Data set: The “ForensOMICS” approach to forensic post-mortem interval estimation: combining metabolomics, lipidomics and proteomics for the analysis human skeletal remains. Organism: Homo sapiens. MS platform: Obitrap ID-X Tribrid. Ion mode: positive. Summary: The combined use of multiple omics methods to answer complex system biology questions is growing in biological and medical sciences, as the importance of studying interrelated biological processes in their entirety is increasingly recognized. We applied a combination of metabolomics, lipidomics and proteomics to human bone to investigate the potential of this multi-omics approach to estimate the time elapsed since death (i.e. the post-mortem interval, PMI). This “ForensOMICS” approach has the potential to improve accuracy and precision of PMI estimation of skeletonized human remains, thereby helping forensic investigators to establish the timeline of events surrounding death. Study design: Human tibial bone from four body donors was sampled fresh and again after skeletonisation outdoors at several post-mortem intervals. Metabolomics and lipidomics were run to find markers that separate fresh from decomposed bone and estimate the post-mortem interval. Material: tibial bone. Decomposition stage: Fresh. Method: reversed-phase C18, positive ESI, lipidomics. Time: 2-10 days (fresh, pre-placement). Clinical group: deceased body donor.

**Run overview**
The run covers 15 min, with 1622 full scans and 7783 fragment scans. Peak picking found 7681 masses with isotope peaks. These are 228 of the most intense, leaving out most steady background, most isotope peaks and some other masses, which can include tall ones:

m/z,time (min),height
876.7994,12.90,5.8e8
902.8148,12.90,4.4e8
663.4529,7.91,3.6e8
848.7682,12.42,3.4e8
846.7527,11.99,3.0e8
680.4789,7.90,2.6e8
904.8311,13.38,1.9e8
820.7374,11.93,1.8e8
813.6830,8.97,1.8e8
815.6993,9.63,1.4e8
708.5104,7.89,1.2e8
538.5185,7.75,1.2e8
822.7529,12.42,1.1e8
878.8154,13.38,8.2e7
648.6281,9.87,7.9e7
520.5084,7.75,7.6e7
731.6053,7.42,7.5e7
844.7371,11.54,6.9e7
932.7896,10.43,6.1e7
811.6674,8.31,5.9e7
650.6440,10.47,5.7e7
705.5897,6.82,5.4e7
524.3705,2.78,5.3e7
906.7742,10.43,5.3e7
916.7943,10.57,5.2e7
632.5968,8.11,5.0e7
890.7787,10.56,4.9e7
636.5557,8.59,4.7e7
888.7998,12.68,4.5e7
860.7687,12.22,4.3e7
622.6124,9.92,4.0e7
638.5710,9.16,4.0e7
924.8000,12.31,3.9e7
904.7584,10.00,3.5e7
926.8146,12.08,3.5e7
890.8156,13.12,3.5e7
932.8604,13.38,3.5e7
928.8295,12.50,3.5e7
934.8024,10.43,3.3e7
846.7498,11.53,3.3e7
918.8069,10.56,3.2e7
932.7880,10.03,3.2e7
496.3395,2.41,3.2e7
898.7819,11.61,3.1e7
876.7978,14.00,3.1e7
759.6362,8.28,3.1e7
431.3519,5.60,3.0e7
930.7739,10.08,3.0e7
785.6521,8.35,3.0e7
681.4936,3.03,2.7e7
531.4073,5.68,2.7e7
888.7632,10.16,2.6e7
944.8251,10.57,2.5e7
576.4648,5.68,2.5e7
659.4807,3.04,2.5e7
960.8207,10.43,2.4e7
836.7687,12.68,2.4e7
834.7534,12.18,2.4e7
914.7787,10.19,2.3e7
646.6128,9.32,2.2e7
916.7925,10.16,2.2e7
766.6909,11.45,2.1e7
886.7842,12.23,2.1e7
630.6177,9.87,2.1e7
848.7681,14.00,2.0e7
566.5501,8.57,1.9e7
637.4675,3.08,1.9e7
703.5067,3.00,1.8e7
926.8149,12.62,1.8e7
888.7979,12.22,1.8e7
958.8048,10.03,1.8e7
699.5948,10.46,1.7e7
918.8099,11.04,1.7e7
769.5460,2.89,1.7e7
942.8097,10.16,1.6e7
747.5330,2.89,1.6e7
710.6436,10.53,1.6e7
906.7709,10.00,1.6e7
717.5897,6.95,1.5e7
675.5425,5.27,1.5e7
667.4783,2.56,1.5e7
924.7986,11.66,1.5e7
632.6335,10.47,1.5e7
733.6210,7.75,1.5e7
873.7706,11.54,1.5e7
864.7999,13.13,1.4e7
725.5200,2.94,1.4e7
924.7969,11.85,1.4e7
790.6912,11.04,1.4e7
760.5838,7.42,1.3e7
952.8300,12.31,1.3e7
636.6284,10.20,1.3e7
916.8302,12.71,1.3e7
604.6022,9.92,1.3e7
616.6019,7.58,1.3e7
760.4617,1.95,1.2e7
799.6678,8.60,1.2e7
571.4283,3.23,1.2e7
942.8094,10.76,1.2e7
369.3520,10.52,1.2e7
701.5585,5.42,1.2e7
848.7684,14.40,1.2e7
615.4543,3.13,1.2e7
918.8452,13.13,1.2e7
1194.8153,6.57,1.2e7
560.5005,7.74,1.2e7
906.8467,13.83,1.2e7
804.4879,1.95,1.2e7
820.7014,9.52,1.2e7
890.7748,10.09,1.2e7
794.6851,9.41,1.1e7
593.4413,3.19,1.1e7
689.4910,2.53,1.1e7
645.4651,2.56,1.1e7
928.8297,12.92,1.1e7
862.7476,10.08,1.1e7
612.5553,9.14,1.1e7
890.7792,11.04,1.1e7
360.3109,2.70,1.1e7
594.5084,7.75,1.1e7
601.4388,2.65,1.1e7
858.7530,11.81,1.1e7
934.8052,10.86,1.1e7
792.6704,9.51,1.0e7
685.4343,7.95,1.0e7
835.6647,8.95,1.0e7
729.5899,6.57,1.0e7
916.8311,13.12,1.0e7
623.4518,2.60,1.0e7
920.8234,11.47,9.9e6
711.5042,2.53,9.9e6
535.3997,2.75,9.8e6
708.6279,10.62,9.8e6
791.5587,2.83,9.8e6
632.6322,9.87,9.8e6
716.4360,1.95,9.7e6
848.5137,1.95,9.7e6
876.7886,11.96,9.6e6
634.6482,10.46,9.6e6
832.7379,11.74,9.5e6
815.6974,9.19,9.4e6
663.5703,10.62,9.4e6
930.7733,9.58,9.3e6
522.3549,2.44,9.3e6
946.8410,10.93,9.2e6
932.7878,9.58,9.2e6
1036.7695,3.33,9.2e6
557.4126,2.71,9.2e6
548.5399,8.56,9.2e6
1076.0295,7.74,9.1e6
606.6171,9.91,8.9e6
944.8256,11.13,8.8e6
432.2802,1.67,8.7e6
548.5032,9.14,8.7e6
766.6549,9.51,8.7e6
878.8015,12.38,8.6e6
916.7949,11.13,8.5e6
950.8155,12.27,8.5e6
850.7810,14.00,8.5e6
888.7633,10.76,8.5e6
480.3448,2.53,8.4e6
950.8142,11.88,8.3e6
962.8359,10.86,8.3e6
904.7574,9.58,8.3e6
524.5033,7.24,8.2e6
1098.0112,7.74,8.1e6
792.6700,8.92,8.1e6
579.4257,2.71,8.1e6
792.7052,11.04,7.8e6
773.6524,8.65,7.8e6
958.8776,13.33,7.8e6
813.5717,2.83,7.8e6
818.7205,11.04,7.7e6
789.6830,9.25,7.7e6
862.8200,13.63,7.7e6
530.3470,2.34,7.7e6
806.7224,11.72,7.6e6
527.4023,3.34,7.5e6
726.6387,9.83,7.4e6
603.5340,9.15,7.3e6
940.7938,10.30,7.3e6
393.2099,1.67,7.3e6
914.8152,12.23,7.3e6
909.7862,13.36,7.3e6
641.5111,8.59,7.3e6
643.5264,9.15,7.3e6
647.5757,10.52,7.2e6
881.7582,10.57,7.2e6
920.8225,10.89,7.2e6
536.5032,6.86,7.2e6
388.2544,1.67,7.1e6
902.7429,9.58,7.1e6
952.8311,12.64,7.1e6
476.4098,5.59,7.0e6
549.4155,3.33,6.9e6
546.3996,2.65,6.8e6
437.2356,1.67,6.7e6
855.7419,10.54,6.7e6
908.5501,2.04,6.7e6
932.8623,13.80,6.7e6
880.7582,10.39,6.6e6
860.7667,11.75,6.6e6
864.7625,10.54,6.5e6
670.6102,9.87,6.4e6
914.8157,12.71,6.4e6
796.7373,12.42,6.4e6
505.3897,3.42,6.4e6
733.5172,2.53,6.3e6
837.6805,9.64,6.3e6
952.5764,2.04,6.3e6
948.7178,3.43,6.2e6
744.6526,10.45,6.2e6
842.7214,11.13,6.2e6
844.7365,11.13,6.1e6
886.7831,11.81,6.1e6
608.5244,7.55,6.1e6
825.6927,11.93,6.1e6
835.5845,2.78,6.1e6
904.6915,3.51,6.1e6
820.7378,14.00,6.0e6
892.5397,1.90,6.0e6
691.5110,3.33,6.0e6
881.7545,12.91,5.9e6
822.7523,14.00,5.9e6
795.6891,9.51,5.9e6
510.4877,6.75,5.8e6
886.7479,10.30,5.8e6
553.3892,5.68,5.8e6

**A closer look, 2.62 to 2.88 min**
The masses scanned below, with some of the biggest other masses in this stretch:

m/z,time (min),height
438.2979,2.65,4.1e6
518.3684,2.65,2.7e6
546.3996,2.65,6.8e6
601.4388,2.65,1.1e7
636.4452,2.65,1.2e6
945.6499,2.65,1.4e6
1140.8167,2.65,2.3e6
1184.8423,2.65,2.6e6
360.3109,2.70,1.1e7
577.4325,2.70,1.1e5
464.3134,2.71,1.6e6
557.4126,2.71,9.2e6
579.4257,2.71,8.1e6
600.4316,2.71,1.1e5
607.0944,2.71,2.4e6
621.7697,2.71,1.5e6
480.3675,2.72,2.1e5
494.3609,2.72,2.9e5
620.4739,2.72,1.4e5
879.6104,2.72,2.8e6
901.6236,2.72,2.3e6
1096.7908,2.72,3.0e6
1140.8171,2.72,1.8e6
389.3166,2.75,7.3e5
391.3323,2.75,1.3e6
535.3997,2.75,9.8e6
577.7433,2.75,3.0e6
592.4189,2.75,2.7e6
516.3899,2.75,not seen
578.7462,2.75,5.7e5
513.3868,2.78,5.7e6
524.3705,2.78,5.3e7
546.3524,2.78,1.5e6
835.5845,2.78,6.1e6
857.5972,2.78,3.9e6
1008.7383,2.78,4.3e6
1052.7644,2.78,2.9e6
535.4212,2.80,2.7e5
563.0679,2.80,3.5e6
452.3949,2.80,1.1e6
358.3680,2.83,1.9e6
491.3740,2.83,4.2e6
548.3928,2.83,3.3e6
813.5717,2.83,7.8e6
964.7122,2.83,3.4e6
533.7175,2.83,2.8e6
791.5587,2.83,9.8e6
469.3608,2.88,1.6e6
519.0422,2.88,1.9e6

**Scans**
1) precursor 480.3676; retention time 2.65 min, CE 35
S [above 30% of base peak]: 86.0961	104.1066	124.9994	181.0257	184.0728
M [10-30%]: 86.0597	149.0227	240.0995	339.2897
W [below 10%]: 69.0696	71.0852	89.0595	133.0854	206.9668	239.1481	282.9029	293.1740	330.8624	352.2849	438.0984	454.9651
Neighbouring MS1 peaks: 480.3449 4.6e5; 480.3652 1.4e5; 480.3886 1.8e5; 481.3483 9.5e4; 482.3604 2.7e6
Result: By mass alone: 104.1066 C5H14NO+, 89.0595 C4H9O2+, 86.0961 C5H12N+, 86.0597 C4H8NO+, 71.0852 C5H11+, 69.0696 C5H9+. Commonly read as 104.1066 (choline), though other structures fit. The spectrum may be mixed.

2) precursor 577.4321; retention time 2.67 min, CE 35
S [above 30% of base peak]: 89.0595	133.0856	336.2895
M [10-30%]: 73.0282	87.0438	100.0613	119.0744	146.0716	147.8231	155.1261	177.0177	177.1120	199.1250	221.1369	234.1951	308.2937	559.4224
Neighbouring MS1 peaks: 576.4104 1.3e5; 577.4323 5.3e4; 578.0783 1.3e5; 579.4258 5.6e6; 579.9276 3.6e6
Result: By mass alone: 89.0595 C4H9O2+, 87.0438 C4H7O2+, 73.0282 C3H5O2+. Commonly read as 89.0595 (polyethylene glycol unit), though other structures fit. The spectrum may be mixed.

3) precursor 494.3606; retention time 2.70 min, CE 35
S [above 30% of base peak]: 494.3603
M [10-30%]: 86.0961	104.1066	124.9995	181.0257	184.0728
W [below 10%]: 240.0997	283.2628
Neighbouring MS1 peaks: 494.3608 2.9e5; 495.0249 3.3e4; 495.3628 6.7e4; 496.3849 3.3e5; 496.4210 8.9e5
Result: [M+H]+ of LPC O-17:1, C25H52NO6P. Confidence 0.97.
Peak assignments: 86.0961 C5H12N+; 104.1066 C5H14NO+; 124.9995 C2H6O4P+; 181.0257 C5H10O5P+; 184.0728 C5H15NO4P+; 240.0997 C8H19NO5P+; 283.2628 C18H35O2+; 494.3603 precursor

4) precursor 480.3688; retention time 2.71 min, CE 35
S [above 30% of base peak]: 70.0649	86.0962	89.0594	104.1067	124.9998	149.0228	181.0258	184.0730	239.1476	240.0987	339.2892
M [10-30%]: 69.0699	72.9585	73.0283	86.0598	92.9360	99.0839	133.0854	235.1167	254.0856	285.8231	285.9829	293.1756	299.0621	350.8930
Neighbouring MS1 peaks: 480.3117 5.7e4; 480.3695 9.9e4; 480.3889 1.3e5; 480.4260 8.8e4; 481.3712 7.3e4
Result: By mass alone: 104.1067 C5H14NO+, 89.0594 C4H9O2+, 86.0962 C5H12N+, 86.0598 C4H8NO+, 73.0283 C3H5O2+, 70.0649 C4H8N+, 69.0699 C5H9+. Commonly read as 104.1067 (choline), 89.0594 (polyethylene glycol unit), 70.0649 (proline immonium), though other structures fit. The spectrum may be mixed.

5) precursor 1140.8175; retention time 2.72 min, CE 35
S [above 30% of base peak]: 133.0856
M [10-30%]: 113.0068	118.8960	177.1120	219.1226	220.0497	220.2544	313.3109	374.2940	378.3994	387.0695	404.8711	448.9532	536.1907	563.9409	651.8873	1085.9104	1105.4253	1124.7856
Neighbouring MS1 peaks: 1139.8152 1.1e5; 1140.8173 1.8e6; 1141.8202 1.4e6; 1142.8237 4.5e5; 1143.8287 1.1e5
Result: Tentative composition C56H118NO21+.

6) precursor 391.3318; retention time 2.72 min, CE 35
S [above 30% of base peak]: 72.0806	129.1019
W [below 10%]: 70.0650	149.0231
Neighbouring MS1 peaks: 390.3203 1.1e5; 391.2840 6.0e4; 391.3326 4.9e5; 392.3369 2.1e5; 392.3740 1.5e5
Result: Level 4: C24H42N2O2 | [M+H]+.
Peak assignments: 70.0650 C4H8N+; 72.0806 C4H10N+; 129.1019 C6H13N2O+

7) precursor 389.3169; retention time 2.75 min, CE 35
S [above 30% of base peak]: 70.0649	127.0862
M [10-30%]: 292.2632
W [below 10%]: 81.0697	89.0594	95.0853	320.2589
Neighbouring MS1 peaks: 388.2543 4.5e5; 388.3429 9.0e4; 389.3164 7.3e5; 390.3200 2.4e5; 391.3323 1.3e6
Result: Ranked ion formulas (unconfirmed): C24H41N2O2+, score 0.18. By mass alone: 127.0862 C6H11N2O+, 70.0649 C4H8N+. Commonly read as 70.0649 (proline immonium), though other structures fit.

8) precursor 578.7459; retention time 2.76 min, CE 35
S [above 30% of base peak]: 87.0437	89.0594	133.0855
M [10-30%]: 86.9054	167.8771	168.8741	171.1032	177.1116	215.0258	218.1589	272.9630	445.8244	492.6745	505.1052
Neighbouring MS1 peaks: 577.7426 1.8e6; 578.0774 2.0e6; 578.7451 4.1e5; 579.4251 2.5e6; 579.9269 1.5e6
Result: By mass alone: 89.0594 C4H9O2+, 87.0437 C4H7O2+. Commonly read as 89.0594 (polyethylene glycol unit), though other structures fit. The spectrum may be mixed.

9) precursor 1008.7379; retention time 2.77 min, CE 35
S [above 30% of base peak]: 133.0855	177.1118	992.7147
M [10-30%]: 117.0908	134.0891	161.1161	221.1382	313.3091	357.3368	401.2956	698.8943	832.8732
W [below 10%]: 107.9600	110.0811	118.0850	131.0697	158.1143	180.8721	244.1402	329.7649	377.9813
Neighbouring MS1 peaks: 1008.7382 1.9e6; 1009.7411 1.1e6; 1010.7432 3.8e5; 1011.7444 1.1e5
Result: By mass alone: 131.0697 C6H11O3+, 117.0908 C6H13O2+.

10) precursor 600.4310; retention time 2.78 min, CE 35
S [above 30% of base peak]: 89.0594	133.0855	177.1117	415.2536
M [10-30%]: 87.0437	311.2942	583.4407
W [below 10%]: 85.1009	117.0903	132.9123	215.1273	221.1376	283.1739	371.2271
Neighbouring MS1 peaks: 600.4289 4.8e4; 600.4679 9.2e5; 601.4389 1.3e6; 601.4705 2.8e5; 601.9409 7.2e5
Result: By mass alone: 89.0594 C4H9O2+, 87.0437 C4H7O2+, 85.1009 C6H13+. Commonly read as 89.0594 (polyethylene glycol unit), though other structures fit. The spectrum may be mixed.

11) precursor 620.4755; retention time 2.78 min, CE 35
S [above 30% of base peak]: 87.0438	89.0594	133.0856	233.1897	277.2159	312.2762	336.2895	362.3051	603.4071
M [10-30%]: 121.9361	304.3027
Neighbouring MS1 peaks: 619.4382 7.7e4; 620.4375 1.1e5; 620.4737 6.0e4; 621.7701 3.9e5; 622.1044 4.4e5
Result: By mass alone: 89.0594 C4H9O2+, 87.0438 C4H7O2+. Commonly read as 89.0594 (polyethylene glycol unit), though other structures fit. The spectrum may be mixed.

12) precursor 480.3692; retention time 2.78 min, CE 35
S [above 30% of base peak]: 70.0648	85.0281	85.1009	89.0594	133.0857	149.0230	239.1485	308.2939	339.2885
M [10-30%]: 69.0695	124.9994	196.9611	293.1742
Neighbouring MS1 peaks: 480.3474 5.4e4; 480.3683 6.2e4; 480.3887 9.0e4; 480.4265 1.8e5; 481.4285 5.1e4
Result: Tentative composition C28H50NO5+. This scan alone may not settle the call. Confidence 0.74. The spectrum may be mixed.
Peak assignments: 69.0695 C5H9+; 85.0281 C4H5O2+; 85.1009 C6H13+; 149.0230 C8H5O3+; 293.1742 C17H25O4+; 308.2939 C20H38NO+; 339.2885 C21H39O3+

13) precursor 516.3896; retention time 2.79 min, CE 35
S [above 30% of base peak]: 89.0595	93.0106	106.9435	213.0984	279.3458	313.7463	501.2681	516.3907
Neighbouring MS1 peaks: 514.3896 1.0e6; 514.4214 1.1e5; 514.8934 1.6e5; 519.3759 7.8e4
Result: Tentative composition C28H54NO7+. This scan alone may not settle the call. Some main peaks are unassigned, so the spectrum may be mixed.

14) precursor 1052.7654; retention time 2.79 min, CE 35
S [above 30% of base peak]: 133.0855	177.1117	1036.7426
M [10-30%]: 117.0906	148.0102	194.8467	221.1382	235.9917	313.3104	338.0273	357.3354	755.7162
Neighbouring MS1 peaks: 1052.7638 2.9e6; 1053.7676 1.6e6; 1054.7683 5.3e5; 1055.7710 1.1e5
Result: By mass alone: 117.0906 C6H13O2+.

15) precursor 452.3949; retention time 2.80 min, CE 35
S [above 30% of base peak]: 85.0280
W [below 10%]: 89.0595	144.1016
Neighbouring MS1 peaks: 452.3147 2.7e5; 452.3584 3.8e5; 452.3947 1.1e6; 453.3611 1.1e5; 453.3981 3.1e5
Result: By mass alone: 144.1016 C7H14NO2+, 85.0280 C4H5O2+.

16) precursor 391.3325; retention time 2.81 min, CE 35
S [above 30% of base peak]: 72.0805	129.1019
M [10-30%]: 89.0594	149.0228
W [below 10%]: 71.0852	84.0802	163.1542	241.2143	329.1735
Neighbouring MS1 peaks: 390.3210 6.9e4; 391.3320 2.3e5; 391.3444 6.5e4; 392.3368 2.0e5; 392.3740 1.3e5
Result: By mass alone: 163.1542 C6H19N4O+, 129.1019 C6H13N2O+, 89.0594 C4H9O2+, 84.0802 C5H10N+, 72.0805 C4H10N+, 71.0852 C5H11+.

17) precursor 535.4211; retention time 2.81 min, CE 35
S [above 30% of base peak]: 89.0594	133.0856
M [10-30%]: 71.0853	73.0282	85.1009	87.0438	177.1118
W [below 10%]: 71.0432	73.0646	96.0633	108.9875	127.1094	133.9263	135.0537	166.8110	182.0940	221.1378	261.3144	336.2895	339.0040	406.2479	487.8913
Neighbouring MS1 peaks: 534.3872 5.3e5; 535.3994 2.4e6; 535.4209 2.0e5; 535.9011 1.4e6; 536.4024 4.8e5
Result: By mass alone: 89.0594 C4H9O2+, 87.0438 C4H7O2+, 85.1009 C6H13+, 73.0646 C4H9O+, 73.0282 C3H5O2+, 71.0853 C5H11+. Commonly read as 89.0594 (polyethylene glycol unit), though other structures fit. The spectrum may be mixed.

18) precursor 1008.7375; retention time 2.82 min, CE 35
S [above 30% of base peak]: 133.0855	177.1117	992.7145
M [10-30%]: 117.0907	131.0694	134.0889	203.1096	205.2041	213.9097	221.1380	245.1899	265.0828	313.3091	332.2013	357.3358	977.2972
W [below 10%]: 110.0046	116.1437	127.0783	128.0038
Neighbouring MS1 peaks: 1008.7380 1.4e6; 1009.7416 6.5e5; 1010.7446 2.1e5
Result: By mass alone: 117.0907 C6H13O2+.

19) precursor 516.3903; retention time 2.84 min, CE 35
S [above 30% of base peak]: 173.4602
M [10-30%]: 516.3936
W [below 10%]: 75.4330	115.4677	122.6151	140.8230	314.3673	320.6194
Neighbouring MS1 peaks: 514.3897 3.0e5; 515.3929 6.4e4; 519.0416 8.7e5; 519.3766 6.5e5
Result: Tentative composition C28H54NO7+. This scan alone may not settle the call. Some main peaks are unassigned, so the spectrum may be mixed.

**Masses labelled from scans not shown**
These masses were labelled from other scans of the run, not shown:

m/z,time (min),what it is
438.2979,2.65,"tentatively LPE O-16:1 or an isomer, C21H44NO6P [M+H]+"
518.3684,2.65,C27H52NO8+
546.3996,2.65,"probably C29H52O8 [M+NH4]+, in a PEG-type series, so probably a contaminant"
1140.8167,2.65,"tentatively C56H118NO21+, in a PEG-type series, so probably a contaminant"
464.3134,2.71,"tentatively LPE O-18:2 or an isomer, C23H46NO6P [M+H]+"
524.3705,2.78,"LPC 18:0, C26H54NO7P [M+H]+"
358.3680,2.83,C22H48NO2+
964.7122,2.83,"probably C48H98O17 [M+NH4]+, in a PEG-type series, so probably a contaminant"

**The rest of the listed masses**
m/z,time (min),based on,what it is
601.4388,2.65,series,"likely a PEG-type polymer or detergent, one of a series 44.026 Da apart in neutral mass"
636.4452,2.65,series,"likely a PEG-type polymer or detergent, one of a series 44.026 Da apart in neutral mass"
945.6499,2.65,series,"likely a PEG-type polymer or detergent, one of a series 44.026 Da apart in neutral mass"
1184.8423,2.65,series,"likely a PEG-type polymer or detergent, one of a series 44.026 Da apart in neutral mass"
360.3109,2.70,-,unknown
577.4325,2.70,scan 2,unknown
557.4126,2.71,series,"likely a PEG-type polymer or detergent, one of a series 44.026 Da apart in neutral mass"
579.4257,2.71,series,"likely a PEG-type polymer or detergent, one of a series 44.026 Da apart in neutral mass"
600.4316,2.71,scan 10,unknown
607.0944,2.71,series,"likely a PEG-type polymer or detergent, one of a series 44.026 Da apart in neutral mass"
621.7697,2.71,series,"likely a PEG-type polymer or detergent, one of a series 44.026 Da apart in neutral mass"
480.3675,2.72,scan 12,tentatively C28H50NO5+ (the spectrum may be mixed)
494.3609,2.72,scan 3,"LPC O-17:1, C25H52NO6P [M+H]+"
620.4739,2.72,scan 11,unknown
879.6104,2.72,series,"likely a PEG-type polymer or detergent, one of a series 44.026 Da apart in neutral mass"
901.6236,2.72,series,"likely a PEG-type polymer or detergent, one of a series 44.026 Da apart in neutral mass"
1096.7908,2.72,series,"likely a PEG-type polymer or detergent, one of a series 44.026 Da apart in neutral mass"
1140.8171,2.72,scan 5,tentatively C56H118NO21+
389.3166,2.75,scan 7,unknown
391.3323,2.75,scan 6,probably C24H42N2O2 [M+H]+
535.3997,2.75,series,"likely a PEG-type polymer or detergent, one of a series 44.026 Da apart in neutral mass"
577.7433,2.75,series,"likely a PEG-type polymer or detergent, one of a series 44.026 Da apart in neutral mass"
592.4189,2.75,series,"likely a PEG-type polymer or detergent, one of a series 44.026 Da apart in neutral mass"
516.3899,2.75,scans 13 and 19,"tentatively C28H54NO7+ (the spectrum may be mixed) (not in the survey scan, so doubtful)"
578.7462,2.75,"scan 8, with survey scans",probably an isotope peak of 577.7433
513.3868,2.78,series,"likely a PEG-type polymer or detergent, one of a series 44.026 Da apart in neutral mass"
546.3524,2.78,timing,probably [M+Na]+ of the molecule that gives 524.3705 (LPC 18:0)
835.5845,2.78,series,"likely a PEG-type polymer or detergent, one of a series 44.026 Da apart in neutral mass"
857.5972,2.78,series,"likely a PEG-type polymer or detergent, one of a series 44.026 Da apart in neutral mass"
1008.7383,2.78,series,"likely a PEG-type polymer or detergent, one of a series 44.026 Da apart in neutral mass"
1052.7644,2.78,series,"likely a PEG-type polymer or detergent, one of a series 44.026 Da apart in neutral mass"
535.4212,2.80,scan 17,unknown
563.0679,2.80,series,"likely a PEG-type polymer or detergent, one of a series 44.026 Da apart in neutral mass"
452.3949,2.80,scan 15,unknown
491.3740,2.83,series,"likely a PEG-type polymer or detergent, one of a series 44.026 Da apart in neutral mass"
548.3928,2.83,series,"likely a PEG-type polymer or detergent, one of a series 44.026 Da apart in neutral mass"
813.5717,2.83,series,"likely a PEG-type polymer or detergent, one of a series 44.026 Da apart in neutral mass"
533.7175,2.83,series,"likely a PEG-type polymer or detergent, one of a series 44.026 Da apart in neutral mass"
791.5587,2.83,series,"likely a PEG-type polymer or detergent, one of a series 44.026 Da apart in neutral mass"
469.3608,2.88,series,"likely a PEG-type polymer or detergent, one of a series 44.026 Da apart in neutral mass"
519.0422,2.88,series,"likely a PEG-type polymer or detergent, one of a series 44.026 Da apart in neutral mass"

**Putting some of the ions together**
- At 2.78 min, 2 masses probably come from one molecule, LPC 18:0 (C26H54NO7P): 524.3705 [M+H]+ and 546.3524 [M+Na]+.